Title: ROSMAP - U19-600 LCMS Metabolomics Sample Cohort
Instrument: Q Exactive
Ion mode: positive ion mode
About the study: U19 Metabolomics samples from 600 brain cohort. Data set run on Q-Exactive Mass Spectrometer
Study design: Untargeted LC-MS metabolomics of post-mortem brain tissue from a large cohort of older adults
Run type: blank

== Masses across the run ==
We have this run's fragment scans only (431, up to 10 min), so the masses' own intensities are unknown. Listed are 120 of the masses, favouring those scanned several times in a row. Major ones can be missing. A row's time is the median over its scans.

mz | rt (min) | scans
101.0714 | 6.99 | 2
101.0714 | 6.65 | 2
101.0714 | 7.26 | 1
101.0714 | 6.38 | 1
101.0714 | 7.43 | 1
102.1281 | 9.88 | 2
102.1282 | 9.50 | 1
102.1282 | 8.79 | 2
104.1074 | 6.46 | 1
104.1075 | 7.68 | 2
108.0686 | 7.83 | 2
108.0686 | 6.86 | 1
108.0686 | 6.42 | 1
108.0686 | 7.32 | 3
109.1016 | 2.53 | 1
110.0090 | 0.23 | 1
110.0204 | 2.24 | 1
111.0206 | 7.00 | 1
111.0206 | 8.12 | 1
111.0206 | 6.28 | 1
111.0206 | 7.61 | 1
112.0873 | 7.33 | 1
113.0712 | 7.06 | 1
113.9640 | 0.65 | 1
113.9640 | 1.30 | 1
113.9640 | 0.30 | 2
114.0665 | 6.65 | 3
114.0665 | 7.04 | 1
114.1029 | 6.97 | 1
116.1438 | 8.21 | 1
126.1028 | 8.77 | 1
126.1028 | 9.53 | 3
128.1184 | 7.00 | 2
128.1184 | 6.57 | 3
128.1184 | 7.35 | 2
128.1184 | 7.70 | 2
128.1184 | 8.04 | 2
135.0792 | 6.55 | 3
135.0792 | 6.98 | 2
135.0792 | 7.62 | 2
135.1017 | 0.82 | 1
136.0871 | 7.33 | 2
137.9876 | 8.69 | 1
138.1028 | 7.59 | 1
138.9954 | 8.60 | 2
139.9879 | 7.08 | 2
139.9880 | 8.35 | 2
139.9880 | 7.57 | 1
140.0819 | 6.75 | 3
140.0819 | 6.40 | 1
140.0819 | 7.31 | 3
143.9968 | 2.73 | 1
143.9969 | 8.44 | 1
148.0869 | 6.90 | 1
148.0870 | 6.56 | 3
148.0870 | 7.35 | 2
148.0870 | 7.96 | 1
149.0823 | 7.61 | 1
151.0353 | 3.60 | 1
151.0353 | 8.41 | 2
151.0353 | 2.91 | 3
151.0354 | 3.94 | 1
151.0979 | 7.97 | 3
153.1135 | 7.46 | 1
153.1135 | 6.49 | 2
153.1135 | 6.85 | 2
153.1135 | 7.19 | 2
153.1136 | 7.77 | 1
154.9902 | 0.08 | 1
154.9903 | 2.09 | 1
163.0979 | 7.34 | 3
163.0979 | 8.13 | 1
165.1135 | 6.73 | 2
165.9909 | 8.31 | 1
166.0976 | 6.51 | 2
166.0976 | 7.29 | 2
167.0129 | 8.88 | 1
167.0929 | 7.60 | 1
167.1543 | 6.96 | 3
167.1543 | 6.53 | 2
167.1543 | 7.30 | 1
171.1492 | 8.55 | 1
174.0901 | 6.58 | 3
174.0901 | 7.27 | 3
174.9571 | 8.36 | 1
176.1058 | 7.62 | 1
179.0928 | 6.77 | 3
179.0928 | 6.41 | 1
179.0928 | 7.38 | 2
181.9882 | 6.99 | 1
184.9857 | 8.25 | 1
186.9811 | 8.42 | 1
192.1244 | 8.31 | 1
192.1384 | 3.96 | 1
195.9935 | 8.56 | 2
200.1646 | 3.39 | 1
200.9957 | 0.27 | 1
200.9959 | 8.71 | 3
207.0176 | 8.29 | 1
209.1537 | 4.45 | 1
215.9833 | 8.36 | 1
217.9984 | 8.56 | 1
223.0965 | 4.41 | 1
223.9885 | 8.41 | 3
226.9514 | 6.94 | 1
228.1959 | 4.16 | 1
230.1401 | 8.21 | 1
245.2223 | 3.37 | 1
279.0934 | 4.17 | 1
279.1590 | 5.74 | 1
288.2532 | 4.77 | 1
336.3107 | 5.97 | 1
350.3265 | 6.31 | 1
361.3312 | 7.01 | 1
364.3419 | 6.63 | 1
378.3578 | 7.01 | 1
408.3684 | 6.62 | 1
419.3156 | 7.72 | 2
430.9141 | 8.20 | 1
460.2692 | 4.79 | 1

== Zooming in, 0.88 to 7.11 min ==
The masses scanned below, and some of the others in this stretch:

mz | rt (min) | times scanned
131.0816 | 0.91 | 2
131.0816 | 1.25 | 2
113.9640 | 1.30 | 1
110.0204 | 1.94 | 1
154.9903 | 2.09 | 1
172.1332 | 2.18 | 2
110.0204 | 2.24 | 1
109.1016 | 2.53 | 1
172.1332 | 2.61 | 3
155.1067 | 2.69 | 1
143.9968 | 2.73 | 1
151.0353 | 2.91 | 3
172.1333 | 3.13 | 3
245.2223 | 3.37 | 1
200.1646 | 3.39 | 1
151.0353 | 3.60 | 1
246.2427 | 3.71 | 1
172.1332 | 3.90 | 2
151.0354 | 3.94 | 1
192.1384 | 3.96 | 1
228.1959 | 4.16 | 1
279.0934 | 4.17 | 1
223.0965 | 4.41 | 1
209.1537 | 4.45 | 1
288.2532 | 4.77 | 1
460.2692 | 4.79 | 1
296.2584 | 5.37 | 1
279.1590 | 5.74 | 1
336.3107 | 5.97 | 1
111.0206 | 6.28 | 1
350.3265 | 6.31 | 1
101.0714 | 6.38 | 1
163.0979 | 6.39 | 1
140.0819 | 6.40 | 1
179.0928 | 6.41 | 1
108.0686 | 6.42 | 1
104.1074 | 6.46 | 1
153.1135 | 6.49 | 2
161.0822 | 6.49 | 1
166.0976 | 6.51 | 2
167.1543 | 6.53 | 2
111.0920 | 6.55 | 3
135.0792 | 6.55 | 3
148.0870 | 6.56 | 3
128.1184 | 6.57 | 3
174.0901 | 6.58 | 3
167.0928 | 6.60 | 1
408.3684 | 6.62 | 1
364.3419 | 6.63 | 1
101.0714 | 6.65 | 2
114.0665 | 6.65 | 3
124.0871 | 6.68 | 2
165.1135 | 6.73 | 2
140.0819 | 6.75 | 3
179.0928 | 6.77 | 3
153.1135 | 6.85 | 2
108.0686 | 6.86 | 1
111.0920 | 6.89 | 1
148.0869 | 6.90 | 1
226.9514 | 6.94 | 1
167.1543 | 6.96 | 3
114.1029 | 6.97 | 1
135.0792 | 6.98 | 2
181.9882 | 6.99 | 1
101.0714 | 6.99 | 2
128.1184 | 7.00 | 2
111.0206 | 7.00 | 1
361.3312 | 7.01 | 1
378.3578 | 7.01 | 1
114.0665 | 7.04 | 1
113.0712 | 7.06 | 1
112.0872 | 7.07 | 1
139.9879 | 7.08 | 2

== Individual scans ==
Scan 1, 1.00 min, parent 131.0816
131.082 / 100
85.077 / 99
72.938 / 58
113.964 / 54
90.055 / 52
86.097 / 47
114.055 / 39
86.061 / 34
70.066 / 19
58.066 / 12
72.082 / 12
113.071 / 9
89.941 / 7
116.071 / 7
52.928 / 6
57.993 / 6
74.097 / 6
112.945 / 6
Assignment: Ion formula C5H11N2O2+; adduct and structure open. (p = 0.96). Likely class: Carboxylic acids and derivatives.
Peak formulas, by exact mass:
- m/z 131.082 C5H11N2O2+ (precursor)
- m/z 114.055 C5H8NO2+ (NH3 lost)
- m/z 113.071 C5H9N2O+ (H2O lost)
- m/z 90.055 C3H8NO2+ (C2H3N lost)
- m/z 86.061 C4H8NO+ (CH3NO lost)
- m/z 85.077 C4H9N2+ (CH2O2 lost)
- m/z 72.082 C4H10N+ (CHNO2 lost)
- m/z 70.066 C4H8N+ (CH3NO2 lost)
- m/z 58.066 C3H8N+ (C2H3NO2 lost)
- m/z 57.993 CNO2+ (C4H11N lost)

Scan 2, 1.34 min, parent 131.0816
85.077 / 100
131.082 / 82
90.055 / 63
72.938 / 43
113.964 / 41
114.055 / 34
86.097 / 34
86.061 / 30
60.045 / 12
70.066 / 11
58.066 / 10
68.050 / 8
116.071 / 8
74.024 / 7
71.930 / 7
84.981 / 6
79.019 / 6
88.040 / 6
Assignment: Ion formula C5H11N2O2+; adduct and structure open. (p = 1.00). Likely class: Carboxylic acids and derivatives.
Peak formulas, by exact mass:
- m/z 131.082 C5H11N2O2+ (precursor)
- m/z 114.055 C5H8NO2+ (NH3 lost)
- m/z 90.055 C3H8NO2+ (C2H3N lost)
- m/z 88.040 C3H6NO2+ (C2H5N lost)
- m/z 86.061 C4H8NO+ (CH3NO lost)
- m/z 85.077 C4H9N2+ (CH2O2 lost)
- m/z 74.024 C2H4NO2+ (C3H7N lost)
- m/z 70.066 C4H8N+ (CH3NO2 lost)
- m/z 68.050 C4H6N+ (CH5NO2 lost)
- m/z 60.045 C2H6NO+ (C3H5NO lost)
- m/z 58.066 C3H8N+ (C2H3NO2 lost)

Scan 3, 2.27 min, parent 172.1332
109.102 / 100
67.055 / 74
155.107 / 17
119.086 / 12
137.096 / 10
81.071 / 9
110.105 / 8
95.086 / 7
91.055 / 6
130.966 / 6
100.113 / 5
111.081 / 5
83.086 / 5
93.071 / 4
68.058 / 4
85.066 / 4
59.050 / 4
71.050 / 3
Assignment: Level 3: related to FA 9:2, with +H3N (+17.0265 Da). That gives C9H18NO2+. Treat the relationship as a lead only.
Peak formulas, by exact mass:
- m/z 155.107 C9H15O2+ (NH3 lost)
- m/z 137.096 C9H13O+ (H2O + NH3 lost)
- m/z 119.086 C9H11+ (2 H2O + NH3 lost)
- m/z 111.081 C7H11O+ (C2H7NO lost)
- m/z 109.102 C8H13+ (CH5NO2 lost)
- m/z 100.113 C6H14N+ (C3H4O2 lost)
- m/z 95.086 C7H11+ (C2H7NO2 lost)
- m/z 93.071 C7H9+
- m/z 91.055 C7H7+
- m/z 85.066 C5H9O+ (C4H9NO lost)
- m/z 83.086 C6H11+ (C3H7NO2 lost)
- m/z 81.071 C6H9+ (C3H9NO2 lost)
- m/z 71.050 C4H7O+
- m/z 67.055 C5H7+
- m/z 59.050 C3H7O+

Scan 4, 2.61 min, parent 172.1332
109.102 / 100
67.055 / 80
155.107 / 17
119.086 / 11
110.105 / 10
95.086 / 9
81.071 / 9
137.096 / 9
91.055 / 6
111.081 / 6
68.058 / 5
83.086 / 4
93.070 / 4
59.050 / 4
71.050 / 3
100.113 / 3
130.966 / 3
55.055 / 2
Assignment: Likely formula C9H14O2 ([M+NH4]+, ion C9H18NO2+). (p = 0.94).
Peak formulas, by exact mass:
- m/z 155.107 C9H15O2+ (NH3 lost)
- m/z 137.096 C9H13O+ (H2O + NH3 lost)
- m/z 119.086 C9H11+ (2 H2O + NH3 lost)
- m/z 111.081 C7H11O+ (C2H7NO lost)
- m/z 109.102 C8H13+ (CH5NO2 lost)
- m/z 95.086 C7H11+ (C2H7NO2 lost)
- m/z 91.055 C7H7+
- m/z 81.071 C6H9+ (C3H9NO2 lost)
- m/z 67.055 C5H7+

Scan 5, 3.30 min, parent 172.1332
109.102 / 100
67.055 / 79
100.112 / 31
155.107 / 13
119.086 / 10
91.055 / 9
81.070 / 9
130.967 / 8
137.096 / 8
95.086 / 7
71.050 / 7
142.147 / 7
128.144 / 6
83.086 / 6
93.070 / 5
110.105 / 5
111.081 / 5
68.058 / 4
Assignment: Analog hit: FA 9:2 | [M+H]+ | delta +17.0265 | +H3N. Ion formula C9H18NO2+. Treat the relationship as a lead only.
Peak formulas, by exact mass:
- m/z 155.107 C9H15O2+ (NH3 lost)
- m/z 137.096 C9H13O+ (H2O + NH3 lost)
- m/z 119.086 C9H11+ (2 H2O + NH3 lost)
- m/z 111.081 C7H11O+ (C2H7NO lost)
- m/z 109.102 C8H13+ (CH5NO2 lost)
- m/z 100.112 C6H14N+ (C3H4O2 lost)
- m/z 95.086 C7H11+ (C2H7NO2 lost)
- m/z 93.070 C7H9+
- m/z 91.055 C7H7+
- m/z 83.086 C6H11+ (C3H7NO2 lost)
- m/z 81.070 C6H9+ (C3H9NO2 lost)
- m/z 71.050 C4H7O+
- m/z 67.055 C5H7+

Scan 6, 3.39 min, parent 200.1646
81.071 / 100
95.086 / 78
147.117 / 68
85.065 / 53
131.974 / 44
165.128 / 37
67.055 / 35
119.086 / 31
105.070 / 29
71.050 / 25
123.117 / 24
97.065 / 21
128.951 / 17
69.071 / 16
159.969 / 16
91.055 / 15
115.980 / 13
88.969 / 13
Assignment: Ion formula C11H22NO2+; adduct and structure open. (p = 0.96).
Peak formulas, by exact mass:
- m/z 165.128 C11H17O+ (H2O + NH3 lost)
- m/z 147.117 C11H15+ (2 H2O + NH3 lost)
- m/z 123.117 C9H15+ (C2H7NO2 lost)
- m/z 119.086 C9H11+
- m/z 105.070 C8H9+
- m/z 97.065 C6H9O+
- m/z 95.086 C7H11+
- m/z 91.055 C7H7+
- m/z 85.065 C5H9O+
- m/z 81.071 C6H9+
- m/z 71.050 C4H7O+
- m/z 69.071 C5H9+
- m/z 67.055 C5H7+

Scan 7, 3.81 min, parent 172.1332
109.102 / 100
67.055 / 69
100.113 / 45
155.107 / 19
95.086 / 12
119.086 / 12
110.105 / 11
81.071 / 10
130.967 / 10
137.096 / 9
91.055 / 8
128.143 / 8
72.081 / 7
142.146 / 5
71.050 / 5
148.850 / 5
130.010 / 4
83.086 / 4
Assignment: Ion formula C9H18NO2+; adduct and structure open. (p = 1.00).
Peak formulas, by exact mass:
- m/z 155.107 C9H15O2+ (NH3 lost)
- m/z 137.096 C9H13O+ (H2O + NH3 lost)
- m/z 119.086 C9H11+ (2 H2O + NH3 lost)
- m/z 109.102 C8H13+ (CH5NO2 lost)
- m/z 95.086 C7H11+ (C2H7NO2 lost)
- m/z 91.055 C7H7+
- m/z 83.086 C6H11+ (C3H7NO2 lost)
- m/z 81.071 C6H9+ (C3H9NO2 lost)
- m/z 71.050 C4H7O+
- m/z 67.055 C5H7+

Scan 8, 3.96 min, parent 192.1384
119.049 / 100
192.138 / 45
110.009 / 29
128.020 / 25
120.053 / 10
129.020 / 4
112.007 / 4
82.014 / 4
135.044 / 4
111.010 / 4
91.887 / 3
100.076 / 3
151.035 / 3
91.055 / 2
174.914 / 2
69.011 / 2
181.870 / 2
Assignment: Ion formula C12H18NO+; adduct and structure open. (p = 1.00). Likely class: Benzene and substituted derivatives.
Peak formulas, by exact mass:
- m/z 192.138 C12H18NO+ (precursor)
- m/z 119.049 C8H7O+ (C4H11N lost)

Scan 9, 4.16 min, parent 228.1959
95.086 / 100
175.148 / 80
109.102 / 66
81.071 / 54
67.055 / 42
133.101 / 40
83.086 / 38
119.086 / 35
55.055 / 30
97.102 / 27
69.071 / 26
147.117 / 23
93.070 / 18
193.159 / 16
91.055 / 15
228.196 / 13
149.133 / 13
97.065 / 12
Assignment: Ion formula C13H26NO2+; adduct and structure open. (p = 1.00). Likely class: Fatty Acyls.
Peak formulas, by exact mass:
- m/z 228.196 C13H26NO2+ (precursor)
- m/z 193.159 C13H21O+ (H2O + NH3 lost)
- m/z 175.148 C13H19+ (2 H2O + NH3 lost)
- m/z 149.133 C11H17+
- m/z 147.117 C11H15+
- m/z 133.101 C10H13+
- m/z 119.086 C9H11+
- m/z 109.102 C8H13+
- m/z 97.102 C7H13+
- m/z 97.065 C6H9O+
- m/z 95.086 C7H11+
- m/z 93.070 C7H9+
- m/z 91.055 C7H7+
- m/z 83.086 C6H11+
- m/z 81.071 C6H9+
- m/z 69.071 C5H9+
- m/z 67.055 C5H7+
- m/z 55.055 C4H7+

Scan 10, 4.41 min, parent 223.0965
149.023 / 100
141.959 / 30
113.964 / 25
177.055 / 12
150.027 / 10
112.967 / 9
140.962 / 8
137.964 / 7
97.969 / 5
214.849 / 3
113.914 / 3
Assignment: [M+H]+ of C12H14O4: Diethyl phthalate, CCOC(=O)c1ccccc1C(=O)OCC. (p = 0.94). Likely class: Benzene and substituted derivatives.
Ranked candidates for C12H14O4 [M+H]+:
- Diethyl phthalate, CCOC(=O)c1ccccc1C(=O)OCC 94%
- none of these 6%
Peak formulas, by exact mass:
- m/z 177.055 C10H9O3+ (C2H6O lost)
- m/z 149.023 C8H5O3+ (C4H10O lost)

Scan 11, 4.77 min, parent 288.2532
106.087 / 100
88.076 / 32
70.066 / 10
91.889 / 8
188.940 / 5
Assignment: Lauryl diethanolamide, CCCCCCCCCCCC(=O)N(CCO)CCO or a close isomer (C16H33NO3, [M+H]+). (p = 0.97). Likely class: Fatty Acyls.
Ranked candidates for C16H33NO3 [M+H]+:
- Lauryl diethanolamide, CCCCCCCCCCCC(=O)N(CCO)CCO 16%
- none of these 84%
Peak formulas, by exact mass:
- m/z 106.087 C4H12NO2+
- m/z 88.076 C4H10NO+
- m/z 70.066 C4H8N+

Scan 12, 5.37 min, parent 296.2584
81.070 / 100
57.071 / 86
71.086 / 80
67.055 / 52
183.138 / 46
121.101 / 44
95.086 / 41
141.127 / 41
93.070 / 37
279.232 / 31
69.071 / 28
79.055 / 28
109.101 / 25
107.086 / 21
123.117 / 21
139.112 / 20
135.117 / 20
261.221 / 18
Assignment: Ion formula C18H34NO2+; adduct and structure open. (p = 1.00).
Peak formulas, by exact mass:
- m/z 279.232 C18H31O2+ (NH3 lost)
- m/z 261.221 C18H29O+ (H2O + NH3 lost)
- m/z 183.138 C11H19O2+
- m/z 141.127 C9H17O+
- m/z 139.112 C9H15O+
- m/z 135.117 C10H15+
- m/z 123.117 C9H15+
- m/z 121.101 C9H13+
- m/z 109.101 C8H13+
- m/z 107.086 C8H11+
- m/z 95.086 C7H11+
- m/z 93.070 C7H9+
- m/z 81.070 C6H9+
- m/z 79.055 C6H7+
- m/z 71.086 C5H11+
- m/z 69.071 C5H9+
- m/z 67.055 C5H7+
- m/z 57.071 C4H9+

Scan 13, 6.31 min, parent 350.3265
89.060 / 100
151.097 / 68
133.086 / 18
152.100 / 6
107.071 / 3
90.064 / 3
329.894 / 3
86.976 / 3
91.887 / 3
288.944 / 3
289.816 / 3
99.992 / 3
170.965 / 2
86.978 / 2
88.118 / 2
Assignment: Likely formula C19H40O4 ([M+NH4]+, ion C19H44NO4+). (p = 0.94). Likely class: Organooxygen compounds.
Ranked candidates for C19H40O4 [M+NH4]+:
- 2-[2-(2-tridecoxyethoxy)ethoxy]ethanol, CCCCCCCCCCCCCOCCOCCOCCO 50%
- 2-[2-(2-tridecan-2-yloxyethoxy)ethoxy]ethanol, CCCCCCCCCCCC(C)OCCOCCOCCO 9%
- none of these 41%
Peak formulas, by exact mass:
- m/z 151.097 C6H15O4+

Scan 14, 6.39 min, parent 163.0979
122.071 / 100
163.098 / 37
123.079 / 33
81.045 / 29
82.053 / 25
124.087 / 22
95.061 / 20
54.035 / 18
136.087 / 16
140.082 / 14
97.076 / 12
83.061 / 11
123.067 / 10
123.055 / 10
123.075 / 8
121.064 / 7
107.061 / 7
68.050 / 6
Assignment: Ion formula C8H11N4+; adduct and structure open. (p = 1.00).
Peak formulas, by exact mass:
- m/z 163.098 C8H11N4+ (precursor)
- m/z 136.087 C7H10N3+ (HCN lost)
- m/z 124.087 C6H10N3+ (C2HN lost)
- m/z 123.079 C6H9N3+•
- m/z 123.067 C5H7N4+ (C3H4 lost)
- m/z 122.071 C6H8N3+ (C2H3N lost)
- m/z 107.061 C6H7N2+ (C2H4N2 lost)
- m/z 97.076 C5H9N2+ (C3H2N2 lost)
- m/z 95.061 C5H7N2+ (C3H4N2 lost)
- m/z 83.061 C4H7N2+ (C4H4N2 lost)
- m/z 81.045 C4H5N2+ (C4H6N2 lost)
- m/z 68.050 C4H6N+ (C4H5N3 lost)
- m/z 54.035 C3H4N+

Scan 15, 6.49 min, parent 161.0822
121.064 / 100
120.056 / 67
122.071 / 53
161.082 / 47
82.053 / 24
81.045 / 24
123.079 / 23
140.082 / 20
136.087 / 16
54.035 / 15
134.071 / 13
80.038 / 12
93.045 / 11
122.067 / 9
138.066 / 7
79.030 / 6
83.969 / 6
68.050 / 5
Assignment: Ion formula C8H9N4+; adduct and structure open. (p = 1.00).
Peak formulas, by exact mass:
- m/z 161.082 C8H9N4+ (precursor)
- m/z 134.071 C7H8N3+ (HCN lost)
- m/z 122.071 C6H8N3+ (C2HN lost)
- m/z 121.064 C6H7N3+•
- m/z 120.056 C6H6N3+ (C2H3N lost)
- m/z 93.045 C5H5N2+ (C3H4N2 lost)
- m/z 81.045 C4H5N2+ (C4H4N2 lost)
- m/z 80.038 C4H4N2+•
- m/z 79.030 C4H3N2+ (C4H6N2 lost)
- m/z 68.050 C4H6N+ (C4H3N3 lost)
- m/z 54.035 C3H4N+

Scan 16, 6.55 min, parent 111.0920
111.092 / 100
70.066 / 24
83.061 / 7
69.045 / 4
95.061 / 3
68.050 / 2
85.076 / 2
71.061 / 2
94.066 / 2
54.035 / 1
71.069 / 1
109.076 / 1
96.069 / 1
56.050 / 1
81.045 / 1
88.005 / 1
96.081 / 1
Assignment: Ion formula C6H11N2+; adduct and structure open. (p = 1.00).
Peak formulas, by exact mass:
- m/z 111.092 C6H11N2+ (precursor)
- m/z 95.061 C5H7N2+ (CH4 lost)
- m/z 94.066 C6H8N+ (NH3 lost)
- m/z 85.076 C4H9N2+ (C2H2 lost)
- m/z 83.061 C4H7N2+ (C2H4 lost)
- m/z 71.061 C3H7N2+ (C3H4 lost)
- m/z 70.066 C4H8N+ (C2H3N lost)
- m/z 69.045 C3H5N2+ (C3H6 lost)
- m/z 68.050 C4H6N+ (C2H5N lost)
- m/z 54.035 C3H4N+ (C3H7N lost)

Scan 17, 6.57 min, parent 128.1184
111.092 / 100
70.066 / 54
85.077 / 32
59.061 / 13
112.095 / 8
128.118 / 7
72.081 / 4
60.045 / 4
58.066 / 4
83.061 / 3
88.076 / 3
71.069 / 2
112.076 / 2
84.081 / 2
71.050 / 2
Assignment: Ion formula C6H14N3+; adduct and structure open. (p = 1.00).
Ranked candidates for C6H13N3 [M+H]+:
- 2-(2-methyl-4,5-dihydroimidazol-1-yl)ethanamine, CC1=NCCN1CCN 10%
- none of these 90%
Peak formulas, by exact mass:
- m/z 128.118 C6H14N3+ (precursor)
- m/z 111.092 C6H11N2+ (NH3 lost)
- m/z 85.077 C4H9N2+ (C2H5N lost)
- m/z 72.081 C4H10N+ (C2H4N2 lost)
- m/z 70.066 C4H8N+ (C2H6N2 lost)
- m/z 59.061 C2H7N2+ (C4H7N lost)
- m/z 58.066 C3H8N+ (C3H6N2 lost)

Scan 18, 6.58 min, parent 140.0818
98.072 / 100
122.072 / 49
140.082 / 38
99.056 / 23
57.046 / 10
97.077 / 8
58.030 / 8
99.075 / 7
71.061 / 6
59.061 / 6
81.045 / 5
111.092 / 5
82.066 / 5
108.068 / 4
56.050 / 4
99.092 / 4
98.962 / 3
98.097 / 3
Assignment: Likely formula C6H9N3O ([M+H]+, ion C6H10N3O+). (p = 0.84).
Peak formulas, by exact mass:
- m/z 140.082 C6H10N3O+ (precursor)
- m/z 122.072 C6H8N3+ (H2O lost)
- m/z 99.056 C4H7N2O+ (C2H3N lost)
- m/z 98.072 C4H8N3+ (C2H2O lost)
- m/z 97.077 C5H9N2+ (HNCO lost)
- m/z 82.066 C5H8N+ (CH2N2O lost)
- m/z 81.045 C4H5N2+ (C2H5NO lost)
- m/z 71.061 C3H7N2+ (C3H3NO lost)
- m/z 59.061 C2H7N2+ (C4H3NO lost)
- m/z 58.030 C2H4NO+ (C4H6N2 lost)
- m/z 57.046 C2H5N2+ (C4H5NO lost)

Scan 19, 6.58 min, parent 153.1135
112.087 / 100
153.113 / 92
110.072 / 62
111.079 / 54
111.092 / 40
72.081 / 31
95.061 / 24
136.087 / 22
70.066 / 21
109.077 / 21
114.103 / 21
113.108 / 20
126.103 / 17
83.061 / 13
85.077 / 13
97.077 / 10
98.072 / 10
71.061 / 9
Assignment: Ion formula C7H13N4+; adduct and structure open. (p = 1.00).
Peak formulas, by exact mass:
- m/z 153.113 C7H13N4+ (precursor)
- m/z 136.087 C7H10N3+ (NH3 lost)
- m/z 126.103 C6H12N3+ (HCN lost)
- m/z 114.103 C5H12N3+ (C2HN lost)
- m/z 113.108 C6H13N2+ (CN2 lost)
- m/z 112.087 C5H10N3+ (C2H3N lost)
- m/z 111.092 C6H11N2+ (CH2N2 lost)
- m/z 110.072 C5H8N3+ (C2H5N lost)
- m/z 109.077 C6H9N2+ (CH4N2 lost)
- m/z 98.072 C4H8N3+ (C3H5N lost)
- m/z 97.077 C5H9N2+ (C2H4N2 lost)
- m/z 95.061 C5H7N2+ (C2H6N2 lost)
- m/z 85.077 C4H9N2+ (C3H4N2 lost)
- m/z 83.061 C4H7N2+ (C3H6N2 lost)
- m/z 72.081 C4H10N+ (C3H3N3 lost)
- m/z 71.061 C3H7N2+ (C4H6N2 lost)
- m/z 70.066 C4H8N+ (C3H5N3 lost)

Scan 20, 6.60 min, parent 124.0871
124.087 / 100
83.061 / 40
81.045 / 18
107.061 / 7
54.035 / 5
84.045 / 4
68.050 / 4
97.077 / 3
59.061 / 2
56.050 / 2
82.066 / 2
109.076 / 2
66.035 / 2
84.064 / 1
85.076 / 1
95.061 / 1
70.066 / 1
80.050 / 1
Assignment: Ion formula C6H10N3+; adduct and structure open. (p = 1.00).
Peak formulas, by exact mass:
- m/z 124.087 C6H10N3+ (precursor)
- m/z 107.061 C6H7N2+ (NH3 lost)
- m/z 97.077 C5H9N2+ (HCN lost)
- m/z 83.061 C4H7N2+ (C2H3N lost)
- m/z 82.066 C5H8N+ (CH2N2 lost)
- m/z 81.045 C4H5N2+ (C2H5N lost)
- m/z 68.050 C4H6N+ (C2H4N2 lost)
- m/z 59.061 C2H7N2+ (C4H3N lost)
- m/z 56.050 C3H6N+ (C3H4N2 lost)
- m/z 54.035 C3H4N+ (C3H6N2 lost)

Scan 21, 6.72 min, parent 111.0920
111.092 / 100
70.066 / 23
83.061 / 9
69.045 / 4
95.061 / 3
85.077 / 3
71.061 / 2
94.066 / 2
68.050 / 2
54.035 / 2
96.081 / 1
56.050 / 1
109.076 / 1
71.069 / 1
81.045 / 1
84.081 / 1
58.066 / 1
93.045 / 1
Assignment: Ion formula C6H11N2+; adduct and structure open. (p = 1.00).
Peak formulas, by exact mass:
- m/z 111.092 C6H11N2+ (precursor)
- m/z 95.061 C5H7N2+ (CH4 lost)
- m/z 94.066 C6H8N+ (NH3 lost)
- m/z 85.077 C4H9N2+ (C2H2 lost)
- m/z 83.061 C4H7N2+ (C2H4 lost)
- m/z 71.061 C3H7N2+ (C3H4 lost)
- m/z 70.066 C4H8N+ (C2H3N lost)
- m/z 69.045 C3H5N2+ (C3H6 lost)
- m/z 68.050 C4H6N+ (C2H5N lost)
- m/z 56.050 C3H6N+ (C3H5N lost)
- m/z 54.035 C3H4N+ (C3H7N lost)

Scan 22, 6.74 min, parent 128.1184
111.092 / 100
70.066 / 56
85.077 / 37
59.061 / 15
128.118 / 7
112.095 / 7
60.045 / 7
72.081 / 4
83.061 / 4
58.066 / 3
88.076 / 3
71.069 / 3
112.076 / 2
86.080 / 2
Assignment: Ion formula C6H14N3+; adduct and structure open. (p = 1.00).
Ranked candidates for C6H13N3 [M+H]+:
- 2-(2-methyl-4,5-dihydroimidazol-1-yl)ethanamine, CC1=NCCN1CCN 10%
- none of these 90%
Peak formulas, by exact mass:
- m/z 128.118 C6H14N3+ (precursor)
- m/z 111.092 C6H11N2+ (NH3 lost)
- m/z 85.077 C4H9N2+ (C2H5N lost)
- m/z 70.066 C4H8N+ (C2H6N2 lost)
- m/z 59.061 C2H7N2+ (C4H7N lost)

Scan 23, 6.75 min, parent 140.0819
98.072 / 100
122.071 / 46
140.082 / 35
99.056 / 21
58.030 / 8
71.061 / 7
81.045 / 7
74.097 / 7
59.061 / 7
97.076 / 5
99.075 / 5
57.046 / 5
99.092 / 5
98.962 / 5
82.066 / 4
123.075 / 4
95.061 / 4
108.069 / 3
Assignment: Likely formula C6H9N3O ([M+H]+, ion C6H10N3O+). (p = 0.95).
Peak formulas, by exact mass:
- m/z 140.082 C6H10N3O+ (precursor)
- m/z 122.071 C6H8N3+ (H2O lost)
- m/z 99.056 C4H7N2O+ (C2H3N lost)
- m/z 98.072 C4H8N3+ (C2H2O lost)
- m/z 97.076 C5H9N2+ (HNCO lost)
- m/z 82.066 C5H8N+ (CH2N2O lost)
- m/z 81.045 C4H5N2+ (C2H5NO lost)
- m/z 71.061 C3H7N2+ (C3H3NO lost)
- m/z 59.061 C2H7N2+ (C4H3NO lost)
- m/z 58.030 C2H4NO+ (C4H6N2 lost)
- m/z 57.046 C2H5N2+ (C4H5NO lost)

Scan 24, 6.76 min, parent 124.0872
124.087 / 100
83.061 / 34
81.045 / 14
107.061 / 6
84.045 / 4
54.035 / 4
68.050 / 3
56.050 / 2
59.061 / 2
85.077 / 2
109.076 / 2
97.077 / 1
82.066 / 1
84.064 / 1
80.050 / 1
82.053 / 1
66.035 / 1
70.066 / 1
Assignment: Ion formula C6H10N3+; adduct and structure open. (p = 1.00).
Peak formulas, by exact mass:
- m/z 124.087 C6H10N3+ (precursor)
- m/z 107.061 C6H7N2+ (NH3 lost)
- m/z 85.077 C4H9N2+ (C2HN lost)
- m/z 83.061 C4H7N2+ (C2H3N lost)
- m/z 81.045 C4H5N2+ (C2H5N lost)
- m/z 68.050 C4H6N+ (C2H4N2 lost)
- m/z 59.061 C2H7N2+ (C4H3N lost)
- m/z 56.050 C3H6N+ (C3H4N2 lost)
- m/z 54.035 C3H4N+ (C3H6N2 lost)

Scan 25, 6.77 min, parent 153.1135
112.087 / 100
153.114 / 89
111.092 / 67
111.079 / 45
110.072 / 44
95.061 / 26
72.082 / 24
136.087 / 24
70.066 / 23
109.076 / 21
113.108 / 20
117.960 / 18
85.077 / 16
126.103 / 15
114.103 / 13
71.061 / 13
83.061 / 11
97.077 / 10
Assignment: Ion formula C7H13N4+; adduct and structure open. (p = 1.00).
Peak formulas, by exact mass:
- m/z 153.114 C7H13N4+ (precursor)
- m/z 136.087 C7H10N3+ (NH3 lost)
- m/z 126.103 C6H12N3+ (HCN lost)
- m/z 114.103 C5H12N3+ (C2HN lost)
- m/z 113.108 C6H13N2+ (CN2 lost)
- m/z 112.087 C5H10N3+ (C2H3N lost)
- m/z 111.092 C6H11N2+ (CH2N2 lost)
- m/z 110.072 C5H8N3+ (C2H5N lost)
- m/z 109.076 C6H9N2+ (CH4N2 lost)
- m/z 97.077 C5H9N2+ (C2H4N2 lost)
- m/z 95.061 C5H7N2+ (C2H6N2 lost)
- m/z 85.077 C4H9N2+ (C3H4N2 lost)
- m/z 83.061 C4H7N2+ (C3H6N2 lost)
- m/z 72.082 C4H10N+ (C3H3N3 lost)
- m/z 71.061 C3H7N2+ (C4H6N2 lost)
- m/z 70.066 C4H8N+ (C3H5N3 lost)

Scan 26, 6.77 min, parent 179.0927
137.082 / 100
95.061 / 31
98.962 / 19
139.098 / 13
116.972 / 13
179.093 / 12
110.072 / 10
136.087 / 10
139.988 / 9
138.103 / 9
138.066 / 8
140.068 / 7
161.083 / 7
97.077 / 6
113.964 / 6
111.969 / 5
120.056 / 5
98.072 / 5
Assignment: Likely formula C8H10N4O ([M+H]+, ion C8H11N4O+). (p = 0.93).
Peak formulas, by exact mass:
- m/z 179.093 C8H11N4O+ (precursor)
- m/z 161.083 C8H9N4+ (H2O lost)
- m/z 138.066 C6H8N3O+ (C2H3N lost)
- m/z 137.082 C6H9N4+ (C2H2O lost)
- m/z 136.087 C7H10N3+ (HNCO lost)
- m/z 120.056 C6H6N3+ (C2H5NO lost)
- m/z 110.072 C5H8N3+ (C3H3NO lost)
- m/z 98.072 C4H8N3+ (C4H3NO lost)
- m/z 97.077 C5H9N2+ (C3H2N2O lost)
- m/z 95.061 C5H7N2+ (C3H4N2O lost)

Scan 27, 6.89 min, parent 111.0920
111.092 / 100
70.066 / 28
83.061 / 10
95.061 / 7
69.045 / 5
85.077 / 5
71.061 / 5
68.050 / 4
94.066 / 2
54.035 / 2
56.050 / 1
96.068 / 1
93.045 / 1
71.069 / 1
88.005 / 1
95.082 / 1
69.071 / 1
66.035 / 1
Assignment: Ion formula C6H11N2+; adduct and structure open. (p = 1.00).
Peak formulas, by exact mass:
- m/z 111.092 C6H11N2+ (precursor)
- m/z 95.061 C5H7N2+ (CH4 lost)
- m/z 94.066 C6H8N+ (NH3 lost)
- m/z 85.077 C4H9N2+ (C2H2 lost)
- m/z 83.061 C4H7N2+ (C2H4 lost)
- m/z 71.061 C3H7N2+ (C3H4 lost)
- m/z 70.066 C4H8N+ (C2H3N lost)
- m/z 69.045 C3H5N2+ (C3H6 lost)
- m/z 68.050 C4H6N+ (C2H5N lost)
- m/z 56.050 C3H6N+ (C3H5N lost)
- m/z 54.035 C3H4N+ (C3H7N lost)

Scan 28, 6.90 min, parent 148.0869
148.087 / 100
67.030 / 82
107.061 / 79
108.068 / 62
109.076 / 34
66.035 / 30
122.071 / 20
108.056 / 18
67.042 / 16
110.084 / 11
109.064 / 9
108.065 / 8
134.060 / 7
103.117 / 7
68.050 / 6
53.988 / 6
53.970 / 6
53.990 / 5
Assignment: Ion formula C8H10N3+; adduct and structure open. (p = 0.94).
Peak formulas, by exact mass:
- m/z 148.087 C8H10N3+ (precursor)
- m/z 122.071 C6H8N3+ (C2H2 lost)
- m/z 109.076 C6H9N2+ (C2HN lost)
- m/z 109.064 C5H7N3+•
- m/z 108.068 C6H8N2+•
- m/z 108.056 C5H6N3+ (C3H4 lost)
- m/z 107.061 C6H7N2+ (C2H3N lost)
- m/z 68.050 C4H6N+ (C4H4N2 lost)
- m/z 67.030 C3H3N2+ (C5H7N lost)
- m/z 66.035 C4H4N+ (C4H6N2 lost)

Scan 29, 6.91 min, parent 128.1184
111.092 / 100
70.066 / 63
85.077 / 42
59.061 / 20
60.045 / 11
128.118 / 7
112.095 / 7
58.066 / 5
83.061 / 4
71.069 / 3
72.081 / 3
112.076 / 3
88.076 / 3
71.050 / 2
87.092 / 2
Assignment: Ion formula C6H14N3+; adduct and structure open. (p = 1.00).
Ranked candidates for C6H13N3 [M+H]+:
- 2-(2-methyl-4,5-dihydroimidazol-1-yl)ethanamine, CC1=NCCN1CCN 10%
- none of these 90%
Peak formulas, by exact mass:
- m/z 128.118 C6H14N3+ (precursor)
- m/z 111.092 C6H11N2+ (NH3 lost)
- m/z 85.077 C4H9N2+ (C2H5N lost)
- m/z 83.061 C4H7N2+ (C2H7N lost)
- m/z 70.066 C4H8N+ (C2H6N2 lost)
- m/z 59.061 C2H7N2+ (C4H7N lost)
- m/z 58.066 C3H8N+ (C3H6N2 lost)

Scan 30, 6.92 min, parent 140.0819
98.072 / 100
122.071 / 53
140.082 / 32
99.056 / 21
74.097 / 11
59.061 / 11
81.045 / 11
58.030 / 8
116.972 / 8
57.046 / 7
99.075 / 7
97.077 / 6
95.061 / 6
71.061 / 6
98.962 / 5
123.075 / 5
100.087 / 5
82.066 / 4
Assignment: Likely formula C6H9N3O ([M+H]+, ion C6H10N3O+). (p = 0.95). Likely class: Organonitrogen compounds.
Peak formulas, by exact mass:
- m/z 140.082 C6H10N3O+ (precursor)
- m/z 122.071 C6H8N3+ (H2O lost)
- m/z 99.056 C4H7N2O+ (C2H3N lost)
- m/z 98.072 C4H8N3+ (C2H2O lost)
- m/z 97.077 C5H9N2+ (HNCO lost)
- m/z 95.061 C5H7N2+ (CH3NO lost)
- m/z 82.066 C5H8N+ (CH2N2O lost)
- m/z 81.045 C4H5N2+ (C2H5NO lost)
- m/z 71.061 C3H7N2+ (C3H3NO lost)
- m/z 59.061 C2H7N2+ (C4H3NO lost)
- m/z 58.030 C2H4NO+ (C4H6N2 lost)
- m/z 57.046 C2H5N2+ (C4H5NO lost)

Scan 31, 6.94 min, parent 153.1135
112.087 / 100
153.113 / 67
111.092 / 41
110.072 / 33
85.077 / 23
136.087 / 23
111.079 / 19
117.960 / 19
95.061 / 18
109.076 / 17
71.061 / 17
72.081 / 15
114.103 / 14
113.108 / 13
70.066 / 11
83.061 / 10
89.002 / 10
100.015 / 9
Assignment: Ion formula C7H13N4+; adduct and structure open. (p = 1.00).
Peak formulas, by exact mass:
- m/z 153.113 C7H13N4+ (precursor)
- m/z 136.087 C7H10N3+ (NH3 lost)
- m/z 114.103 C5H12N3+ (C2HN lost)
- m/z 113.108 C6H13N2+ (CN2 lost)
- m/z 112.087 C5H10N3+ (C2H3N lost)
- m/z 111.092 C6H11N2+ (CH2N2 lost)
- m/z 110.072 C5H8N3+ (C2H5N lost)
- m/z 109.076 C6H9N2+ (CH4N2 lost)
- m/z 95.061 C5H7N2+ (C2H6N2 lost)
- m/z 85.077 C4H9N2+ (C3H4N2 lost)
- m/z 83.061 C4H7N2+ (C3H6N2 lost)
- m/z 72.081 C4H10N+ (C3H3N3 lost)
- m/z 71.061 C3H7N2+ (C4H6N2 lost)
- m/z 70.066 C4H8N+ (C3H5N3 lost)

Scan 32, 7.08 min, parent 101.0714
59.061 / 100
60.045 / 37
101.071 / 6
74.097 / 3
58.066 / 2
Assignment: Ion formula C4H9N2O+; adduct and structure open. (p = 1.00).
Peak formulas, by exact mass:
- m/z 101.071 C4H9N2O+ (precursor)
- m/z 60.045 C2H6NO+ (C2H3N lost)
- m/z 59.061 C2H7N2+ (C2H2O lost)

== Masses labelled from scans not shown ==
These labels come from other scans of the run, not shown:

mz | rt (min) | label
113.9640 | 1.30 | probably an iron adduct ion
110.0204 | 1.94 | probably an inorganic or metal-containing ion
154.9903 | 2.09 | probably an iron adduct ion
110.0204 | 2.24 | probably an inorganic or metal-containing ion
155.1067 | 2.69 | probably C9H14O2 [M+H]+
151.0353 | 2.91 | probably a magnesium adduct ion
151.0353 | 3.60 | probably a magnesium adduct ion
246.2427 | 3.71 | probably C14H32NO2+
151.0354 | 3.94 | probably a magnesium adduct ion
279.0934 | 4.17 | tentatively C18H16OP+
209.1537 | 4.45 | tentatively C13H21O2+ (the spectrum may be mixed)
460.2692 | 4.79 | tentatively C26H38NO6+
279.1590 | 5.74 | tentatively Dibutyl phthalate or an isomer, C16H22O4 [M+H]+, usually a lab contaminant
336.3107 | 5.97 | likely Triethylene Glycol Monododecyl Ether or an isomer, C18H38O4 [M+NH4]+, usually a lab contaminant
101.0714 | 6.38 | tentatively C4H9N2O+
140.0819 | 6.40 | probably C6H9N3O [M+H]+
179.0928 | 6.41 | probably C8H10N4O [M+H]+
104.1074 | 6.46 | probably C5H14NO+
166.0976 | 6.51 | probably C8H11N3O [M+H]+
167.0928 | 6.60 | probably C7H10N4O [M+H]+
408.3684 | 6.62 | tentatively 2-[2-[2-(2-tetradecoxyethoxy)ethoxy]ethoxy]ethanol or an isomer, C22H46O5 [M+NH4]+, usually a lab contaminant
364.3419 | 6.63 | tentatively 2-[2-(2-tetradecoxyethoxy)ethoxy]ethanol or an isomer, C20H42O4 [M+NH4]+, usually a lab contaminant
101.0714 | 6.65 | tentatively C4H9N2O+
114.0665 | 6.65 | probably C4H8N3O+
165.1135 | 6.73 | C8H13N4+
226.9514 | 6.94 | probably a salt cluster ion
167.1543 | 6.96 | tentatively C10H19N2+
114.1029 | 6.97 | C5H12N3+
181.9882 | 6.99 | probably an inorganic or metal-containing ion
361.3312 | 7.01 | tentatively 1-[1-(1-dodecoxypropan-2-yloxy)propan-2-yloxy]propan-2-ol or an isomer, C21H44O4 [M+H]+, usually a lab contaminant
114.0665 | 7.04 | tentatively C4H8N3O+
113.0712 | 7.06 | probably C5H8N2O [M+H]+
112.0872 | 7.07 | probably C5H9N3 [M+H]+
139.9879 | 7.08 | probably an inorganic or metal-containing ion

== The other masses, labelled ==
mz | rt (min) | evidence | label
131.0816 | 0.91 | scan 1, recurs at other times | C5H11N2O2+ (perhaps background, or a peak's tail)
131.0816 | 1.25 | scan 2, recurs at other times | C5H11N2O2+ (perhaps background, or a peak's tail)
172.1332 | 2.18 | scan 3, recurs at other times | C9H18NO2+ (perhaps background, or a peak's tail)
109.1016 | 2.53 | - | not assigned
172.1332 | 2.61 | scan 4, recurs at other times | probably C9H14O2 [M+NH4]+ (perhaps background, or a peak's tail)
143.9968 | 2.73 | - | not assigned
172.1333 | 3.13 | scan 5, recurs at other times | C9H18NO2+ (perhaps background, or a peak's tail)
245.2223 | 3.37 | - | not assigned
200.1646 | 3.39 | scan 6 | C11H22NO2+
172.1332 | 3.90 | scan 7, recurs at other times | C9H18NO2+ (perhaps background, or a peak's tail)
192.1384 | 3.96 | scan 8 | C12H18NO+
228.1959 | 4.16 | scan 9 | C13H26NO2+
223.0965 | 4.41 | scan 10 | Diethyl phthalate, C12H14O4 [M+H]+, usually a lab contaminant
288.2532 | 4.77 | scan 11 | Lauryl diethanolamide or an isomer, C16H33NO3 [M+H]+, usually a lab contaminant
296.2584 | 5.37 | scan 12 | C18H34NO2+
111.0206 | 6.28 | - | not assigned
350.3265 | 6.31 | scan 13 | probably C19H40O4 [M+NH4]+
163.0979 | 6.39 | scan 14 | C8H11N4+
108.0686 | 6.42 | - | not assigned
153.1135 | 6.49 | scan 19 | C7H13N4+
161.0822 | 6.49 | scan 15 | C8H9N4+
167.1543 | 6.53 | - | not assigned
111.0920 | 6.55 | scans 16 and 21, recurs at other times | C6H11N2+ (perhaps background, or a peak's tail)
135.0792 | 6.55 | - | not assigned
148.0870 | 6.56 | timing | probably [M+H-H2O]+ of the molecule that gives 166.0976 (C8H11N3O)
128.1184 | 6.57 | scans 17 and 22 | C6H14N3+
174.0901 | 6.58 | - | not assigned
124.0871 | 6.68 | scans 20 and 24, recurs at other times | C6H10N3+ (perhaps background, or a peak's tail)
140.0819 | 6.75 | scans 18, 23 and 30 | probably C6H9N3O [M+H]+
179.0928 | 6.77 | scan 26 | probably C8H10N4O [M+H]+
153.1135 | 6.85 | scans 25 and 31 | C7H13N4+
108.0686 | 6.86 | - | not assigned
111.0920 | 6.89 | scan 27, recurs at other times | C6H11N2+ (perhaps background, or a peak's tail)
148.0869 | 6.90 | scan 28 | C8H10N3+
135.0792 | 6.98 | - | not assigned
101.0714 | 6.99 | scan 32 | C4H9N2O+
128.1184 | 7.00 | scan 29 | C6H14N3+
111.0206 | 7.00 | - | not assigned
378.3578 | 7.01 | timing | probably [M+NH4]+ of the molecule that gives 361.3312 (C21H44O4), usually a lab contaminant

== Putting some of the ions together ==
- At 6.51 min, 2 masses probably come from one molecule, C8H11N3O: 166.0976 [M+H]+ and 148.0870 [M+H-H2O]+.
- At 7.01 min, 2 masses probably come from one molecule, tentatively 1-[1-(1-dodecoxypropan-2-yloxy)propan-2-yloxy]propan-2-ol or an isomer (C21H44O4), usually a lab contaminant: 361.3312 [M+H]+ and 378.3578 [M+NH4]+.